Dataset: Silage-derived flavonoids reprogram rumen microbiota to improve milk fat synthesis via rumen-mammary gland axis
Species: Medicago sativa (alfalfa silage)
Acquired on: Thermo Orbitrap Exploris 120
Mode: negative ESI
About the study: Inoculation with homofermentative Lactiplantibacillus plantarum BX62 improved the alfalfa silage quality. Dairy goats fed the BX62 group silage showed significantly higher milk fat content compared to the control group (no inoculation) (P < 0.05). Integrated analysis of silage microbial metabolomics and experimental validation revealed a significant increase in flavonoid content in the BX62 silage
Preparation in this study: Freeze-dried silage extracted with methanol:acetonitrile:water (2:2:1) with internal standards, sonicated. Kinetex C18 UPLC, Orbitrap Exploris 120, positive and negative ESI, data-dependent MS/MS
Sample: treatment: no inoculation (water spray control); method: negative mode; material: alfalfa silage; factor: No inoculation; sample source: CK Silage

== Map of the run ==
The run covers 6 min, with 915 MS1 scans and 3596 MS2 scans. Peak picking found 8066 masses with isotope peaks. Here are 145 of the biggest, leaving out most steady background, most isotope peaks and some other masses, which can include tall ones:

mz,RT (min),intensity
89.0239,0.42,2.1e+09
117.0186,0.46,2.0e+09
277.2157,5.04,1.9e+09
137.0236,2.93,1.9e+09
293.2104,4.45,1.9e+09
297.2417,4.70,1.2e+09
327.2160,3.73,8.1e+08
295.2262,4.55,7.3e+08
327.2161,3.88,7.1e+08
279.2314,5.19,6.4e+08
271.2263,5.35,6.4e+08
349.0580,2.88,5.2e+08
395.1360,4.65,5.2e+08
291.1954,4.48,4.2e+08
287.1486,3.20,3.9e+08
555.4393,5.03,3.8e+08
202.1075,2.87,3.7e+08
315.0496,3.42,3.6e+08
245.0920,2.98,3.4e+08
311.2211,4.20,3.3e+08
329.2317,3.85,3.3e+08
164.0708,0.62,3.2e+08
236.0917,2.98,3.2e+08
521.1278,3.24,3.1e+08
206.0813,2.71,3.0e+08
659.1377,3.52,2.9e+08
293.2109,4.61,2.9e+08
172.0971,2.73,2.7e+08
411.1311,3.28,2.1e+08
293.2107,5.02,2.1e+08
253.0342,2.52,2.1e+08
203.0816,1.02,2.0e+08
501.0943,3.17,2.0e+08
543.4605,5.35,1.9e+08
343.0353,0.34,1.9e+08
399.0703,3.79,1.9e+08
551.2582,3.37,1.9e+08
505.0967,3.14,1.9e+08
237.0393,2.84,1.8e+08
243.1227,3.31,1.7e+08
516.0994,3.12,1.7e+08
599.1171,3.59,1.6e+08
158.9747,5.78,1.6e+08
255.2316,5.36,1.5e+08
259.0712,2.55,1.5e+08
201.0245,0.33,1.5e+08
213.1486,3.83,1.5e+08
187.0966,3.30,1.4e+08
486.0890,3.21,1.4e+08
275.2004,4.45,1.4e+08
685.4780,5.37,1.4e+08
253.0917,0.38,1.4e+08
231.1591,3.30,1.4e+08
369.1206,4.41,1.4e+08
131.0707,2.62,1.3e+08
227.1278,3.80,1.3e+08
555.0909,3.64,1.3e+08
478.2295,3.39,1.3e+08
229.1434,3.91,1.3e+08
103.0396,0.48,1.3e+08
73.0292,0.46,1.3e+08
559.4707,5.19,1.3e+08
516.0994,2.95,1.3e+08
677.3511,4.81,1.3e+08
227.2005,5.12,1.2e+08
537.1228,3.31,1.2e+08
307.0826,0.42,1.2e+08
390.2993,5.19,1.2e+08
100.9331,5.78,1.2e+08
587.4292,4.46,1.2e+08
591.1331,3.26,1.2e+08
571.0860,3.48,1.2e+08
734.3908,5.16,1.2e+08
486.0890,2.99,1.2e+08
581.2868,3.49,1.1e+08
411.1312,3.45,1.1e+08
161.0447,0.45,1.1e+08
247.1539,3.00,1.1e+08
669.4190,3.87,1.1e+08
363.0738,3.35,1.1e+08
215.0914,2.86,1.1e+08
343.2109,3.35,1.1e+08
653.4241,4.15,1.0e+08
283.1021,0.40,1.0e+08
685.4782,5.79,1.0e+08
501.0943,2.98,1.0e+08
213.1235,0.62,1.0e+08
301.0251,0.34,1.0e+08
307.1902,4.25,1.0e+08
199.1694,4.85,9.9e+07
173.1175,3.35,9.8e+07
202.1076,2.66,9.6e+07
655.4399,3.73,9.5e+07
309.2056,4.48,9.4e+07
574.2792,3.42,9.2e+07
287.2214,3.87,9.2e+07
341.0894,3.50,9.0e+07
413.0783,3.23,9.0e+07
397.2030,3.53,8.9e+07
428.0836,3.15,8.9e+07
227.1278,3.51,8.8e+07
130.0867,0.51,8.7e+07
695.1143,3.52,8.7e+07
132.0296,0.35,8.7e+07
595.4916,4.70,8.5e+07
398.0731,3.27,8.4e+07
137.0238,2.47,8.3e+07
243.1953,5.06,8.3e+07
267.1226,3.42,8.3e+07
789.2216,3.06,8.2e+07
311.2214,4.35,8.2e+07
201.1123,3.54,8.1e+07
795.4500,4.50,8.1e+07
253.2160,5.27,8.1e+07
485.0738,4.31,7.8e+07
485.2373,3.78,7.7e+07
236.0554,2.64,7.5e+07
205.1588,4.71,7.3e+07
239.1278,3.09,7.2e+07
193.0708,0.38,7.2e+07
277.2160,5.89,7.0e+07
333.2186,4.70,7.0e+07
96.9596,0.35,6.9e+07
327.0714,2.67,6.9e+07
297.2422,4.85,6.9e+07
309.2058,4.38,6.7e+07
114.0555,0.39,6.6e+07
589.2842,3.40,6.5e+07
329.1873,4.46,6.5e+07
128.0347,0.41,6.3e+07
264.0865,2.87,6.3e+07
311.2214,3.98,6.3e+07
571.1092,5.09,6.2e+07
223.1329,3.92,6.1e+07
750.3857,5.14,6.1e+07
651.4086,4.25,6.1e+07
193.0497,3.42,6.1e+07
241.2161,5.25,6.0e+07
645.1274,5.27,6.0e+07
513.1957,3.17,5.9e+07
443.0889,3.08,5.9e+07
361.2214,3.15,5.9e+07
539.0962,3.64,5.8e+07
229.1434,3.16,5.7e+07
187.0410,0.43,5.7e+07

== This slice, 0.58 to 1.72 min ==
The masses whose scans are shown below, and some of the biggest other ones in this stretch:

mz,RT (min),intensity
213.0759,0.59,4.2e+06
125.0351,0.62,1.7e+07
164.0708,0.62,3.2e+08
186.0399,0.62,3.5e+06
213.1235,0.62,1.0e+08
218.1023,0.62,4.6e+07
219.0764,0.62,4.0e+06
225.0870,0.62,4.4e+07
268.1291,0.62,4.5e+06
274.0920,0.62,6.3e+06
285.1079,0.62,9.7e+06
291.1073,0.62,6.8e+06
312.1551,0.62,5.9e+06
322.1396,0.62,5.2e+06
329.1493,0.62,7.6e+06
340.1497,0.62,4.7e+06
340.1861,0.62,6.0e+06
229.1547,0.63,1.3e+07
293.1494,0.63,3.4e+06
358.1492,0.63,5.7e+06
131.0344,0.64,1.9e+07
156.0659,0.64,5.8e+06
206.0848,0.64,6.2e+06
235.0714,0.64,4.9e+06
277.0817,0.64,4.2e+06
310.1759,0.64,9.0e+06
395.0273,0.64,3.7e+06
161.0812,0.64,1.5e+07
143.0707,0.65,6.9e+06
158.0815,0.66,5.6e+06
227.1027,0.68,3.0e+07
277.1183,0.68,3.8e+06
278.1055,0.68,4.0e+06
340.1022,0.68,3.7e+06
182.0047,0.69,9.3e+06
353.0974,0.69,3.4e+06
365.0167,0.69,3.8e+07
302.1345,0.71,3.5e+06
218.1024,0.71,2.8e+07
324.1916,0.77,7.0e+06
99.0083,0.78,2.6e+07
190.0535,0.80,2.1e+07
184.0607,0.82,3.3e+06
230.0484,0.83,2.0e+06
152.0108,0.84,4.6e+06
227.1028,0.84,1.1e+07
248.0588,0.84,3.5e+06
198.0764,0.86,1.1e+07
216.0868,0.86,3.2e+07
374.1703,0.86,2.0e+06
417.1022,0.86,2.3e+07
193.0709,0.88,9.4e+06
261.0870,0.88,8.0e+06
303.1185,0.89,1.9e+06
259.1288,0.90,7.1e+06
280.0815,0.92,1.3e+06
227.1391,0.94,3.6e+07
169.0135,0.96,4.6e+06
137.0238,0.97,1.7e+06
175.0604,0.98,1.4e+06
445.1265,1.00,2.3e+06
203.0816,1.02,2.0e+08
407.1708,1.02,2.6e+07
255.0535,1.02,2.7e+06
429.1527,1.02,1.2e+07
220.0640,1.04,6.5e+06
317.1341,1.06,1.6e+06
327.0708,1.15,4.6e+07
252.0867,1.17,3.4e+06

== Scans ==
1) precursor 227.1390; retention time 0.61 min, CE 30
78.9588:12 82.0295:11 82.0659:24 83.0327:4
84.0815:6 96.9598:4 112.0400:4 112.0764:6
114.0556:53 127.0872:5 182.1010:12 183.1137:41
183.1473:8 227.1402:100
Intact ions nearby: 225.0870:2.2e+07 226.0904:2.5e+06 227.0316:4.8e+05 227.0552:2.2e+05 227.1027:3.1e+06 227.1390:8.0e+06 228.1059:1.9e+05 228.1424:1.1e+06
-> [M-H]- of C11H20N2O3; a weak lead is Leucylproline, CC(C)CC(N)C(=O)N1CCCC1C(=O)O or something close to it. Class: Carboxylic acids and derivatives.
Ranked candidates for C11H20N2O3 [M-H]-: Leucylproline, CC(C)CC(N)C(=O)N1CCCC1C(=O)O, p=0.24 | H-Ile-Pro-OH, CCC(C)C(N)C(=O)N1CCCC1C(=O)O, p=0.07 | other, p=0.69
Assigned peaks: 227.1402 C11H19N2O3- precursor | 183.1137 C9H15N2O2- | 127.0872 C6H11N2O- | 114.0556 C5H8NO2- | 112.0764 C6H10NO- | 112.0400 C5H6NO2- | 84.0815 C5H10N- | 82.0659 C5H8N- | 82.0295 C4H4NO-

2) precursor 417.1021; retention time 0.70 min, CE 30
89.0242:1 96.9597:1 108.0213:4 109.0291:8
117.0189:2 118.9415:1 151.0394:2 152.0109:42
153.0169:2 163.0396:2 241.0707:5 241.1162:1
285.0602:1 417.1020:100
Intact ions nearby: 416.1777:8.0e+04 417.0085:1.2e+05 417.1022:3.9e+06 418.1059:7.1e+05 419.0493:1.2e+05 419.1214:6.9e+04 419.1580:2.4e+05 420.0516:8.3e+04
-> Composition C17H21O12-; not identified further. Class: Organooxygen compounds.
Assigned peaks: 417.1020 C17H21O12- precursor | 241.0707 C11H13O6- | 152.0109 C7H4O4-• | 117.0189 C4H5O4- | 109.0291 C6H5O2- | 108.0213 C6H4O2-•

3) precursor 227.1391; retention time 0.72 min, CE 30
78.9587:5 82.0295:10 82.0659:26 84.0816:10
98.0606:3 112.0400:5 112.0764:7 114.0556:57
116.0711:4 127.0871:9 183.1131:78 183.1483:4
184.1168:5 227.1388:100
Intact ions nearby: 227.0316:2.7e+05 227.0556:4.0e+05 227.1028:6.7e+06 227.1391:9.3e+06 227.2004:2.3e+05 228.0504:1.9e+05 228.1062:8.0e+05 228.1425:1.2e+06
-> [M-H]- of C11H20N2O3; a weak lead is Leucylproline, CC(C)CC(N)C(=O)N1CCCC1C(=O)O or something close to it. Class: Carboxylic acids and derivatives.
Ranked candidates for C11H20N2O3 [M-H]-: Leucylproline, CC(C)CC(N)C(=O)N1CCCC1C(=O)O, p=0.24 | H-Ile-Pro-OH, CCC(C)C(N)C(=O)N1CCCC1C(=O)O, p=0.07 | other, p=0.69
Assigned peaks: 227.1388 C11H19N2O3- precursor | 183.1131 C9H15N2O2- | 127.0871 C6H11N2O- | 116.0711 C5H10NO2- | 114.0556 C5H8NO2- | 112.0764 C6H10NO- | 112.0400 C5H6NO2- | 98.0606 C5H8NO- | 84.0816 C5H10N- | 82.0659 C5H8N- | 82.0295 C4H4NO-

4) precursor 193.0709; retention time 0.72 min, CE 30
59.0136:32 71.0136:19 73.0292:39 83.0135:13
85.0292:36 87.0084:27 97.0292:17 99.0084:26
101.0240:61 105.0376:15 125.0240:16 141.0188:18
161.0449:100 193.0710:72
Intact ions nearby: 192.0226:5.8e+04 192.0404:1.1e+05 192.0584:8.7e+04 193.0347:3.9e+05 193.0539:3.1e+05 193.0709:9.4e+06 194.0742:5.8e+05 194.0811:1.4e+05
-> Level 3: C7H14O6 | [M-H]- | Quebrachitol or isomer | COC1C(O)C(O)C(O)C(O)C1O. Compound class: Organooxygen compounds.
Assigned peaks: 193.0710 C7H13O6- precursor | 161.0449 C6H9O5- | 141.0188 C6H5O4- | 125.0240 C6H5O3- | 101.0240 C4H5O3- | 99.0084 C4H3O3- | 97.0292 C5H5O2- | 87.0084 C3H3O3- | 85.0292 C4H5O2- | 83.0135 C4H3O2- | 73.0292 C3H5O2- | 71.0136 C3H3O2- | 59.0136 C2H3O2-

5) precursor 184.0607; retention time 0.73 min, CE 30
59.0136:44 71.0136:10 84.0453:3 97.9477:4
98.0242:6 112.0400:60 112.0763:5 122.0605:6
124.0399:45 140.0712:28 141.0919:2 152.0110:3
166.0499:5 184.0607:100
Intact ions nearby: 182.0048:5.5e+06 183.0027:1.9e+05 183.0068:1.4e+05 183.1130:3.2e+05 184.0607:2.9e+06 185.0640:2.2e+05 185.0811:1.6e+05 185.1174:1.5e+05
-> Composition C8H10NO4-; not identified further.
Assigned peaks: 184.0607 C8H10NO4- precursor | 166.0499 C8H8NO3- | 140.0712 C7H10NO2- | 124.0399 C6H6NO2- | 122.0605 C7H8NO- | 112.0763 C6H10NO- | 112.0400 C5H6NO2- | 98.0242 C4H4NO2- | 84.0453 C4H6NO- | 71.0136 C3H3O2- | 59.0136 C2H3O2-

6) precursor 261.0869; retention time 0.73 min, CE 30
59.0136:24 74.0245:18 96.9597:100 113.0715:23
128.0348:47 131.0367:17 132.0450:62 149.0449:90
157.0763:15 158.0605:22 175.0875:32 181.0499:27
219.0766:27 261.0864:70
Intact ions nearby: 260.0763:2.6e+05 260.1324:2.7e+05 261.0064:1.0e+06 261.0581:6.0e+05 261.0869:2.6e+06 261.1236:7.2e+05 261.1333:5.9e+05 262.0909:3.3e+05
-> Composition C13H13N2O4-; not identified further. The spectrum may be mixed.
Assigned peaks: 261.0864 C13H13N2O4- precursor | 219.0766 C11H11N2O3- | 181.0499 C9H9O4- | 175.0875 C10H11N2O- | 158.0605 C10H8NO- | 157.0763 C10H9N2- | 132.0450 C8H6NO- | 131.0367 C8H5NO-• | 128.0348 C5H6NO3- | 113.0715 C5H9N2O- | 74.0245 C2H4NO2- | 59.0136 C2H3O2-

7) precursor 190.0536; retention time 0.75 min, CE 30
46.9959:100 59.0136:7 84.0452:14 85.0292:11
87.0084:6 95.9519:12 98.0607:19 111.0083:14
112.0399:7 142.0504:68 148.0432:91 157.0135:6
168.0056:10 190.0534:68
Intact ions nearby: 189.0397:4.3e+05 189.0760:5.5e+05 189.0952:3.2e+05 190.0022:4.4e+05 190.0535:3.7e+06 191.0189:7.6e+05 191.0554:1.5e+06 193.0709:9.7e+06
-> C7H13NO3S, [M-H]-: N-acetyl-dl-methionine or an isomer (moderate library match). C(C)(=O)NC(CCSC)C(=O)O. Belongs to Organic acids and derivatives / Carboxylic acids and derivatives.
Assigned peaks: 190.0534 C7H12NO3S- precursor | 148.0432 C5H10NO2S- | 142.0504 C6H8NO3- | 112.0399 C5H6NO2- | 98.0607 C5H8NO- | 84.0452 C4H6NO- | 46.9959 CH3S-

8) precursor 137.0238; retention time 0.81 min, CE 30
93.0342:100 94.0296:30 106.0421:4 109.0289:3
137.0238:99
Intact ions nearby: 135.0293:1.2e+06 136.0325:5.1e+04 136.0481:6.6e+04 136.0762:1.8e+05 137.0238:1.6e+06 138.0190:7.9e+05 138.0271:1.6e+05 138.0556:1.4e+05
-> Composition C7H5O3-; not identified further. Possibly formed in the source.
Assigned peaks: 137.0238 C7H5O3- precursor | 93.0342 C6H5O-

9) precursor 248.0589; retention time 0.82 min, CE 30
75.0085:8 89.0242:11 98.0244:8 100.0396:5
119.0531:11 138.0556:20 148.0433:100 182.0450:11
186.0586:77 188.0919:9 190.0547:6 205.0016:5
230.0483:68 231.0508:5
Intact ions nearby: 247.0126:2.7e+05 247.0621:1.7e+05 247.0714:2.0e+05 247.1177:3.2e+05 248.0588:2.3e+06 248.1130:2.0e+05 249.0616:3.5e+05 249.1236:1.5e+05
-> Likely N-succinyl methionine, CSCCC(NC(=O)CCC(=O)O)C(=O)O (C9H15NO5S, [M-H]-). Class: Carboxylic acids and derivatives.
Ranked candidates for C9H15NO5S [M-H]-: N-succinyl methionine, CSCCC(NC(=O)CCC(=O)O)C(=O)O, p=0.72 | other, p=0.28
Assigned peaks: 230.0483 C9H12NO4S- | 188.0919 C8H14NO4- | 186.0586 C8H12NO2S- | 182.0450 C8H8NO4- | 148.0433 C5H10NO2S- (*NC(CCSC)C(=O)O) | 138.0556 C7H8NO2- | 119.0531 C5H11OS- | 100.0396 C4H6NO2- | 98.0244 C4H4NO2- | 89.0242 C3H5O3- | 75.0085 C2H3O3-

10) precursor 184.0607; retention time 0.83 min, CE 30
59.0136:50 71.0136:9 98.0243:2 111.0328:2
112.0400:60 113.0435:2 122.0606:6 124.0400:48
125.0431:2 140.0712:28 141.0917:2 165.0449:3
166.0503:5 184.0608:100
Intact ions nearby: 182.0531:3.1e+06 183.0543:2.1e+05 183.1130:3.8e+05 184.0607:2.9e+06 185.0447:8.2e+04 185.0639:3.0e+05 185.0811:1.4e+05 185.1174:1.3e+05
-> Composition C8H10NO4-; not identified further.
Assigned peaks: 184.0608 C8H10NO4- precursor | 166.0503 C8H8NO3- | 140.0712 C7H10NO2- | 124.0400 C6H6NO2- | 122.0606 C7H8NO- | 112.0400 C5H6NO2- | 71.0136 C3H3O2- | 59.0136 C2H3O2-

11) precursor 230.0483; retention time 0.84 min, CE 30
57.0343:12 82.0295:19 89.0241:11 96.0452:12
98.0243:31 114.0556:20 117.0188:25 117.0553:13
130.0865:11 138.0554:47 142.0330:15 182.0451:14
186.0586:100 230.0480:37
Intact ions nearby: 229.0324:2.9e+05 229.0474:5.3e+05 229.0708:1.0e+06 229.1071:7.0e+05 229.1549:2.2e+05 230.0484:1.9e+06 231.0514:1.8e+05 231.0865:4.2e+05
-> Appears at about the same time as scan 9, and the two masses fit one molecule, C9H15NO5S, as [M-H]- there and [M-H-H2O]- here. The ion is then C9H12NO4S-.
Assigned peaks: 230.0480 C9H12NO4S- precursor | 186.0586 C8H12NO2S- | 182.0451 C8H8NO4- | 142.0330 C6H8NOS- | 138.0554 C7H8NO2- | 130.0865 C6H12NO2- | 117.0553 C5H9O3- | 117.0188 C4H5O4- | 114.0556 C5H8NO2- | 98.0243 C4H4NO2- | 96.0452 C5H6NO- | 89.0241 C3H5O3- | 82.0295 C4H4NO- | 57.0343 C3H5O-

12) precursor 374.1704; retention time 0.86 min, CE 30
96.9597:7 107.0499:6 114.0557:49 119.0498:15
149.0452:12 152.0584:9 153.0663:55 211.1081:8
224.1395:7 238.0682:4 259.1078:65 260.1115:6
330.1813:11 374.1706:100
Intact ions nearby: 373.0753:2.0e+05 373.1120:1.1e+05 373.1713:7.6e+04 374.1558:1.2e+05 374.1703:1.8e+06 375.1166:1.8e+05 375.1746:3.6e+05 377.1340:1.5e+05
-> Composition C19H24N3O5-; not identified further. Class: Polypeptides.
Assigned peaks: 374.1706 C19H24N3O5- precursor | 330.1813 C18H24N3O3- | 259.1078 C14H15N2O3- | 224.1395 C11H18N3O2- | 211.1081 C10H15N2O3- | 153.0663 C7H9N2O2- | 152.0584 C7H8N2O2-• | 149.0452 C5H9O5- | 119.0498 C8H7O- | 114.0557 C5H8NO2- | 107.0499 C7H7O-

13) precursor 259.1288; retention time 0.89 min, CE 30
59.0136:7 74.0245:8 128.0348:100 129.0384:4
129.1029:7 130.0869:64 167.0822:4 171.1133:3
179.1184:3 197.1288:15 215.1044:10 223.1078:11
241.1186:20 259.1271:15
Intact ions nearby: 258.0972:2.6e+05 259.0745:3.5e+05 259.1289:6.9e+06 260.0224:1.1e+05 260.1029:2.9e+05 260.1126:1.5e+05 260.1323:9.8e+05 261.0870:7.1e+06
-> Composition C11H19N2O5-; not identified further. Class: Carboxylic acids and derivatives.
Assigned peaks: 259.1271 C11H19N2O5- precursor | 241.1186 C11H17N2O4- | 223.1078 C11H15N2O3- | 197.1288 C10H17N2O2- | 130.0869 C6H12NO2- | 129.1029 C6H13N2O- | 128.0348 C5H6NO3- | 74.0245 C2H4NO2- | 59.0136 C2H3O2-

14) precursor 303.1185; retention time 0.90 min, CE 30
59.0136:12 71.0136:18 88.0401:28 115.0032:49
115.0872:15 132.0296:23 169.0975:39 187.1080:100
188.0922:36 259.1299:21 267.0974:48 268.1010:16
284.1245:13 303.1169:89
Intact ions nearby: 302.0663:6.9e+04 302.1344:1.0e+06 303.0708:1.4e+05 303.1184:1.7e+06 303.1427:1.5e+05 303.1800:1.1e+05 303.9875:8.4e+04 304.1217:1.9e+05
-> Likely formula C12H20N2O7 ([M-H]-, ion C12H19N2O7-).
Ranked candidates for C12H20N2O7 [M-H]-: CC(O)C(=O)NC(C(=O)NC(CC(=O)O)C(=O)O)C(C)C (in silico), p=0.12 | other, p=0.88
Assigned peaks: 303.1169 C12H19N2O7- precursor | 267.0974 C12H15N2O5- | 259.1299 C11H19N2O5- | 188.0922 C8H14NO4- | 187.1080 C8H15N2O3- | 169.0975 C8H13N2O2- | 132.0296 C4H6NO4- | 115.0872 C5H11N2O- | 115.0032 C4H3O4- | 88.0401 C3H6NO2- | 71.0136 C3H3O2- | 59.0136 C2H3O2-

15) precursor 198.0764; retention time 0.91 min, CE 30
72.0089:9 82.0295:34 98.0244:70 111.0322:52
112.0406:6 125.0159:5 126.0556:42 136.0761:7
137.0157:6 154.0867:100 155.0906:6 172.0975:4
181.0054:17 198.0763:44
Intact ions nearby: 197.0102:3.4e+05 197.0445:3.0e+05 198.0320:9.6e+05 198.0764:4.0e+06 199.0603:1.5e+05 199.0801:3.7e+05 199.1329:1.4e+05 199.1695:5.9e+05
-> Composition C9H12NO4-; not identified further.
Assigned peaks: 198.0763 C9H12NO4- precursor | 154.0867 C8H12NO2- | 136.0761 C8H10NO- | 126.0556 C6H8NO2- | 112.0406 C5H6NO2- | 111.0322 C5H5NO2-• | 98.0244 C4H4NO2- | 82.0295 C4H4NO- | 72.0089 C2H2NO2-

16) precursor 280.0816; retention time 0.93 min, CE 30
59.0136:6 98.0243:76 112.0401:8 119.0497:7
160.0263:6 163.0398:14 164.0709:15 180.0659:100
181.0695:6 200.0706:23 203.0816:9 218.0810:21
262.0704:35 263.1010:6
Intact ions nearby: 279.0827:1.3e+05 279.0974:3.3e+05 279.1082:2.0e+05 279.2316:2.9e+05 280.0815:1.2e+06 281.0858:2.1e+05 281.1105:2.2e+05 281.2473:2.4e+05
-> Likely formula C13H15NO6 ([M-H]-, ion C13H14NO6-). Class: Carboxylic acids and derivatives.
Ranked candidates for C13H15NO6 [M-H]-: O=C(O)CCC(=O)NC(Cc1ccc(O)cc1)C(=O)O, p=0.63 | other, p=0.37
Assigned peaks: 262.0704 C13H12NO5- | 218.0810 C12H12NO3- | 200.0706 C12H10NO2- | 180.0659 C9H10NO3- | 164.0709 C9H10NO2- | 163.0398 C9H7O3- | 119.0497 C8H7O- | 112.0401 C5H6NO2- | 98.0243 C4H4NO2- | 59.0136 C2H3O2-

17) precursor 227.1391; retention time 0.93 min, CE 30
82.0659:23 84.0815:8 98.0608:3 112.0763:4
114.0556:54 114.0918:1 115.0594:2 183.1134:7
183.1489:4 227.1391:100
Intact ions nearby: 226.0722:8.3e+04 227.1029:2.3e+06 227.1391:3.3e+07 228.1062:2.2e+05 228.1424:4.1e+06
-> Composition C11H19N2O3-; not identified further. Class: Carboxylic acids and derivatives.
Assigned peaks: 227.1391 C11H19N2O3- precursor | 183.1489 C10H19N2O- | 183.1134 C9H15N2O2- | 114.0556 C5H8NO2- | 112.0763 C6H10NO- | 98.0608 C5H8NO- | 84.0815 C5H10N- | 82.0659 C5H8N-

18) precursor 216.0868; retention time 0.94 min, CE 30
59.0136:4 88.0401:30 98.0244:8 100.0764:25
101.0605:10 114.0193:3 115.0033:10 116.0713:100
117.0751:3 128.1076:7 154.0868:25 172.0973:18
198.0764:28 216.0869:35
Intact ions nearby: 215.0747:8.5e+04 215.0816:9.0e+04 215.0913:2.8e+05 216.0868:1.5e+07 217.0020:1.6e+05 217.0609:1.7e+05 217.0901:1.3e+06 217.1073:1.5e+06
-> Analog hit: 2-(3-carboxypropanoylamino)-3-methylpentanoic acid | CCC(C)C(N=C(O)CCC(=O)O)C(=O)O | [M-H]- | delta -14.0157 | -CH2. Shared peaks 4, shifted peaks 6. So [M-H]- of C9H15NO5. Treat the relationship as a lead only.
Assigned peaks: 216.0869 C9H14NO5- precursor | 198.0764 C9H12NO4- | 154.0868 C8H12NO2- | 128.1076 C7H14NO- | 116.0713 C5H10NO2- | 98.0244 C4H4NO2-

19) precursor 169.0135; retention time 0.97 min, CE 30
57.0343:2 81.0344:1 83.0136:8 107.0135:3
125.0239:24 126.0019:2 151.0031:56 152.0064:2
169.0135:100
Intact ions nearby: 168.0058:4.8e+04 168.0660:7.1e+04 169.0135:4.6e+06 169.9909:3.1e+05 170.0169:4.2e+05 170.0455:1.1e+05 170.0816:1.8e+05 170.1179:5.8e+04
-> Likely formula C7H6O5 ([M-H]-, ion C7H5O5-). Class: Benzene and substituted derivatives.
Ranked candidates for C7H6O5 [M-H]-: Phloroglucinol carboxylic acid, O=C(O)c1c(O)cc(O)cc1O, p=0.47 | 7-oxabicyclo[4.2.0]octa-1(6),2,4-triene-4,5,8,8-tetrol, Oc1ccc2c(c1O)OC2(O)O, p=0.12 | 2,3,6-trihydroxybenzoic acid, O=C(O)c1c(O)ccc(O)c1O, p=0.09 | 1,3-benzodioxole-2,2,5-triol, Oc1ccc2c(c1)OC(O)(O)O2, p=0.03 | other, p=0.29
Assigned peaks: 169.0135 C7H5O5- precursor | 125.0239 C6H5O3- | 83.0136 C4H3O2-

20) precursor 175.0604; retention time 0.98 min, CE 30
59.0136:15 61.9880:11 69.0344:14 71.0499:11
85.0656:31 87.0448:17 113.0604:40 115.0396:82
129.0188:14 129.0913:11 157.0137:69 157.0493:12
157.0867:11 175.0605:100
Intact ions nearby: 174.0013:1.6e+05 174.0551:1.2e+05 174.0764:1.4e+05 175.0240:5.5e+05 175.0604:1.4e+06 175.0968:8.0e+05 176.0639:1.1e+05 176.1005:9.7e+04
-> Composition C7H11O5-; not identified further.
Assigned peaks: 175.0605 C7H11O5- precursor | 157.0493 C7H9O4- | 129.0188 C5H5O4- | 115.0396 C5H7O3- | 113.0604 C6H9O2- | 87.0448 C4H7O2- | 85.0656 C5H9O- | 71.0499 C4H7O- | 69.0344 C4H5O- | 59.0136 C2H3O2-

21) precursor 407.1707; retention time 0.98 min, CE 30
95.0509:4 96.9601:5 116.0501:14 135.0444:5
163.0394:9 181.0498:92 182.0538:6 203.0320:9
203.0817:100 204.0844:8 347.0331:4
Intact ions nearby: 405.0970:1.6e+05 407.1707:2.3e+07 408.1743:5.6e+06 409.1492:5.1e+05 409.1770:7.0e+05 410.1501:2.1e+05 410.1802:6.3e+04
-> Composition C22H23N4O4-; not identified further. Class: Indoles and derivatives. This ion alone may not settle the call.
Assigned peaks: 203.0817 C11H11N2O2- | 181.0498 C9H9O4- | 163.0394 C9H7O3- | 135.0444 C8H7O2- | 116.0501 C8H6N-

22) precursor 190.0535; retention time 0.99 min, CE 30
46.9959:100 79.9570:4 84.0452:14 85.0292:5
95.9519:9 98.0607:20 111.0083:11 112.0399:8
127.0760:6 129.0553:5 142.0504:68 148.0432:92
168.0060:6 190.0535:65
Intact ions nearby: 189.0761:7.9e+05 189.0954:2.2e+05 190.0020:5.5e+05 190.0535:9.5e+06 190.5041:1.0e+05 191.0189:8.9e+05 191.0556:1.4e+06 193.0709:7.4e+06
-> Level 2: N-acetyl-dl-methionine | C7H13NO3S | [M-H]- | CSCCC(NC(C)=O)C(=O)O Isomers are not excluded. Class: Organic acids and derivatives / Carboxylic acids and derivatives.
Assigned peaks: 190.0535 C7H12NO3S- precursor | 148.0432 C5H10NO2S- | 142.0504 C6H8NO3- | 112.0399 C5H6NO2- | 98.0607 C5H8NO- | 84.0452 C4H6NO- | 46.9959 CH3S-

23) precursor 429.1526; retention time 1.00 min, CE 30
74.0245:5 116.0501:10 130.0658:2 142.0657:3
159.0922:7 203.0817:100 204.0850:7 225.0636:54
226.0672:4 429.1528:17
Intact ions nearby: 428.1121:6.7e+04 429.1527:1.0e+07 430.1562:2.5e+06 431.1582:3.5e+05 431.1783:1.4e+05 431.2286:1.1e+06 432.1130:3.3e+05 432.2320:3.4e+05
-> Tryptophan, C11H12N2O2, [2M+Na-2H]-, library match (level 2). SMILES C(N)(Cc1c[nH]c2ccccc12)C(=O)O. Class: Organoheterocyclic compounds > Indoles and derivatives.
Assigned peaks: 429.1528 C22H22N4NaO4- precursor | 225.0636 C11H10N2NaO2- | 203.0817 C11H11N2O2- | 159.0922 C10H11N2- (*C(N)Cc1c[nH]c2ccccc12) | 142.0657 C10H8N- | 130.0658 C9H8N- (*Cc1c[nH]c2ccccc12) | 116.0501 C8H6N- (*c1c[nH]c2ccccc12)

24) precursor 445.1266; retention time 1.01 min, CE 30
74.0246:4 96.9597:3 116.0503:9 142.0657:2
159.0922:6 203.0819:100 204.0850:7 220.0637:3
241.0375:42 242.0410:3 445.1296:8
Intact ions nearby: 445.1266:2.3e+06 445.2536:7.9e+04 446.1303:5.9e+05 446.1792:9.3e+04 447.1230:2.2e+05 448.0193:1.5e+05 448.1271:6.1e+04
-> Ion C18H25N2O9S-; neutral C18H26N2O9S, RDBE 7; structure open.
Assigned peaks: 445.1296 C18H25N2O9S- precursor | 241.0375 C7H13O7S- | 203.0819 C11H11N2O2- | 159.0922 C10H11N2- | 116.0503 C8H6N- | 74.0246 C2H4NO2-

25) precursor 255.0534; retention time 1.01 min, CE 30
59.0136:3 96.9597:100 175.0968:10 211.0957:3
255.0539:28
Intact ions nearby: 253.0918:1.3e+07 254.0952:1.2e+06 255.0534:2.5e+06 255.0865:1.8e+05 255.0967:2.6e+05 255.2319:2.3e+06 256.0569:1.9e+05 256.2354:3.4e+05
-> Likely formula C8H16O7S ([M-H]-, ion C8H15O7S-).
Assigned peaks: 255.0539 C8H15O7S- precursor | 175.0968 C8H15O4- | 96.9597 HO4S-

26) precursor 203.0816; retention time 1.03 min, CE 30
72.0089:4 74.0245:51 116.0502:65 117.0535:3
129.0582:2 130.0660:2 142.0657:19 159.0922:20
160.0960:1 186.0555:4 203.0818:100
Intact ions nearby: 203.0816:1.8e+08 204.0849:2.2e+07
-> Appears at about the same time as scan 23, and the two masses fit one molecule, C11H12N2O2, as [2M+Na-2H]- there and [M-H]- here. Tryptophan, C11H12N2O2, [M-H]-, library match (level 2). SMILES NC(Cc1c[nH]c2ccccc12)C(=O)O Isomers are not excluded. (Organoheterocyclic compounds / Indoles and derivatives).
Assigned peaks: 203.0818 C11H11N2O2- precursor | 186.0555 C11H8NO2- | 159.0922 C10H11N2- | 142.0657 C10H8N- | 116.0502 C8H6N- (*c1c[nH]c2ccccc12) | 74.0245 C2H4NO2- glycinate | 72.0089 C2H2NO2-

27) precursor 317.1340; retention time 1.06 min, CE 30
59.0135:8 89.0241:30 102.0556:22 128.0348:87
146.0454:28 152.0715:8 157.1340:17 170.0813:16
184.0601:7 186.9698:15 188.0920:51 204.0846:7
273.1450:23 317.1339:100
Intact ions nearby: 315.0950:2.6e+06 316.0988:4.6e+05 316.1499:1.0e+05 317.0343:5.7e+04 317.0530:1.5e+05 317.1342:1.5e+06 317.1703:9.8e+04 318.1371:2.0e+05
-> Composition C13H21N2O7-; not identified further.
Assigned peaks: 317.1339 C13H21N2O7- precursor | 273.1450 C12H21N2O5- | 188.0920 C8H14NO4- | 184.0601 C8H10NO4- | 170.0813 C8H12NO3- | 157.1340 C8H17N2O- | 152.0715 C8H10NO2- | 146.0454 C5H8NO4- | 128.0348 C5H6NO3- | 102.0556 C4H8NO2- | 89.0241 C3H5O3- | 59.0135 C2H3O2-

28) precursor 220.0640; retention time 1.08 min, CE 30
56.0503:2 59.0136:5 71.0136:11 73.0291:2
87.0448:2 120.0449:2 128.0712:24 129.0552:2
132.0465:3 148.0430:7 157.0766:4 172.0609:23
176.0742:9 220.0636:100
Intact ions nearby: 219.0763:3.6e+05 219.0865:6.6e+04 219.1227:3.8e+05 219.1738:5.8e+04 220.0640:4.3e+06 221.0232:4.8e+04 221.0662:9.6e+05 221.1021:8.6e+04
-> Composition C8H14NO4S-; not identified further. Class: Carboxylic acids and derivatives.
Assigned peaks: 220.0636 C8H14NO4S- precursor | 176.0742 C7H14NO2S- | 172.0609 C7H10NO4- | 148.0430 C5H10NO2S- | 129.0552 C6H9O3- | 128.0712 C6H10NO2- | 120.0449 C7H6NO- | 87.0448 C4H7O2- | 73.0291 C3H5O2- | 71.0136 C3H3O2- | 59.0136 C2H3O2- | 56.0503 C3H6N-

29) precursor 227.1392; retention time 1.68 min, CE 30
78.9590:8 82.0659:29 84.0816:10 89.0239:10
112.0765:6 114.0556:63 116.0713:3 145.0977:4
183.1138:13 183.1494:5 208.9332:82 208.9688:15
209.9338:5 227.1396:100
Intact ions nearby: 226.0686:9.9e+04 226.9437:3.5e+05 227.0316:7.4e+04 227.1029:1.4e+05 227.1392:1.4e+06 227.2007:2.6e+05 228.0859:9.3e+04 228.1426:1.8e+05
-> Likely formula C11H20N2O3 ([M-H]-, ion C11H19N2O3-). This spectrum alone may not be enough to confirm it.
Assigned peaks: 227.1396 C11H19N2O3- precursor | 183.1494 C10H19N2O- | 183.1138 C9H15N2O2- | 145.0977 C6H13N2O2- | 116.0713 C5H10NO2- | 114.0556 C5H8NO2- | 112.0765 C6H10NO- | 89.0239 C3H5O3- | 84.0816 C5H10N- | 82.0659 C5H8N-

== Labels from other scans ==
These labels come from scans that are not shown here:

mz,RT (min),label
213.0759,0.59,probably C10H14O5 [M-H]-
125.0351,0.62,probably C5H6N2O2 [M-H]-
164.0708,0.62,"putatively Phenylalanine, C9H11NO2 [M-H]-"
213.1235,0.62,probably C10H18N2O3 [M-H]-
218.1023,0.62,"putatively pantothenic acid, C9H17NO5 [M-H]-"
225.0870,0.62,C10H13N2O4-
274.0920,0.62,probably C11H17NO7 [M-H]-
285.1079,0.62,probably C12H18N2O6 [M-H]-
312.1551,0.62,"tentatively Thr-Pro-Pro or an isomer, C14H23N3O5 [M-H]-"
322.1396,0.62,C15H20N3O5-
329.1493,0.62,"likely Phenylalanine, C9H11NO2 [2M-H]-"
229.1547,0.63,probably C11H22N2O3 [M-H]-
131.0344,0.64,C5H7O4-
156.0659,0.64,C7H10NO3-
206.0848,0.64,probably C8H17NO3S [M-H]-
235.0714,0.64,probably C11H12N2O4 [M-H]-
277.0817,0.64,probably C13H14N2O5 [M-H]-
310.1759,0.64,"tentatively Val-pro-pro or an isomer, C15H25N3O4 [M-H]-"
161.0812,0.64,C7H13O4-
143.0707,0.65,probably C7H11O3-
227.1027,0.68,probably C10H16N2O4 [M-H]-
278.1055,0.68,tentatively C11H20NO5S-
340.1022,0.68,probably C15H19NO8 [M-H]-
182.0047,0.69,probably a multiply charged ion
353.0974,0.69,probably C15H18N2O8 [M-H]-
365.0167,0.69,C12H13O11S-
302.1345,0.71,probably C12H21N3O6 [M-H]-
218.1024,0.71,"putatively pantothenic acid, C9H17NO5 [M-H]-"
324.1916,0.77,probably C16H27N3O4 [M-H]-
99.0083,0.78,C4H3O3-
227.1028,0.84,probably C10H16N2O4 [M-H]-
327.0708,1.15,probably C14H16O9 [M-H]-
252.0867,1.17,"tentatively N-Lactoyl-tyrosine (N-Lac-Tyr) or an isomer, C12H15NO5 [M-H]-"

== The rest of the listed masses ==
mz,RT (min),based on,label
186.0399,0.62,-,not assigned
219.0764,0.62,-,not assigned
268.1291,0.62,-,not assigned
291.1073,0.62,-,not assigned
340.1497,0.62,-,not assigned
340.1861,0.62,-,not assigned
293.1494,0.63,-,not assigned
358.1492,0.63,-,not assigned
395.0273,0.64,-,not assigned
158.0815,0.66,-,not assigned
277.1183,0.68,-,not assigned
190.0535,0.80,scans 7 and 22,"putatively N-acetyl-dl-methionine, C7H13NO3S [M-H]-"
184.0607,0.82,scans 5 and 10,C8H10NO4-
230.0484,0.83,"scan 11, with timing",probably [M-H-H2O]- of the molecule that gives 248.0588 (likely N-succinyl methionine)
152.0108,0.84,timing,probably an in-source fragment of the molecule that gives 417.1022 (C17H21O12-)
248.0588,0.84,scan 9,"likely N-succinyl methionine, C9H15NO5S [M-H]-"
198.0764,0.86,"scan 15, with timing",probably [M-H-H2O]- of the molecule that gives 216.0868 (C9H15NO5)
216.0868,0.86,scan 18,probably C9H15NO5 [M-H]-
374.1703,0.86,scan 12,C19H24N3O5-
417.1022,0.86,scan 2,C17H21O12-
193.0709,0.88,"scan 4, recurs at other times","tentatively Quebrachitol or an isomer, C7H14O6 [M-H]- (perhaps background, or a peak's tail)"
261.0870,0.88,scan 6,C13H13N2O4- (the spectrum may be mixed)
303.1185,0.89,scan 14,probably C12H20N2O7 [M-H]-
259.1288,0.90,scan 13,C11H19N2O5-
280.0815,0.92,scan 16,probably C13H15NO6 [M-H]-
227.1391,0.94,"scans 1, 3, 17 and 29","tentatively Leucylproline or an isomer, C11H20N2O3 [M-H]-"
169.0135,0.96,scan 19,probably C7H6O5 [M-H]-
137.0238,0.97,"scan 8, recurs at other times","C7H5O3- (perhaps background, or a peak's tail)"
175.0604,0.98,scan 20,C7H11O5-
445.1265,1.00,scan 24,C18H25N2O9S-
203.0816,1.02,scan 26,"putatively Tryptophan, C11H12N2O2 [M-H]-"
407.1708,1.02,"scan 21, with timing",probably [2M-H]- of the molecule that gives 203.0816 (putatively Tryptophan)
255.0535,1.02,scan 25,probably C8H16O7S [M-H]-
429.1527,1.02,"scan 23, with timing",probably [2M+Na-2H]- of the molecule that gives 203.0816 (putatively Tryptophan)
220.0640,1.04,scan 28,C8H14NO4S-
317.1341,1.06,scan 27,C13H21N2O7-

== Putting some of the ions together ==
- At 0.84 min, 2 masses probably come from one molecule, likely N-succinyl methionine (C9H15NO5S): 248.0588 [M-H]- and 230.0484 [M-H-H2O]-.
- At 0.86 min, 2 masses probably come from one molecule, C9H15NO5: 216.0868 [M-H]- and 198.0764 [M-H-H2O]-.
- At 1.02 min, 3 masses probably come from one molecule, putatively Tryptophan (C11H12N2O2): 203.0816 [M-H]-, 407.1708 [2M-H]- and 429.1527 [2M+Na-2H]-.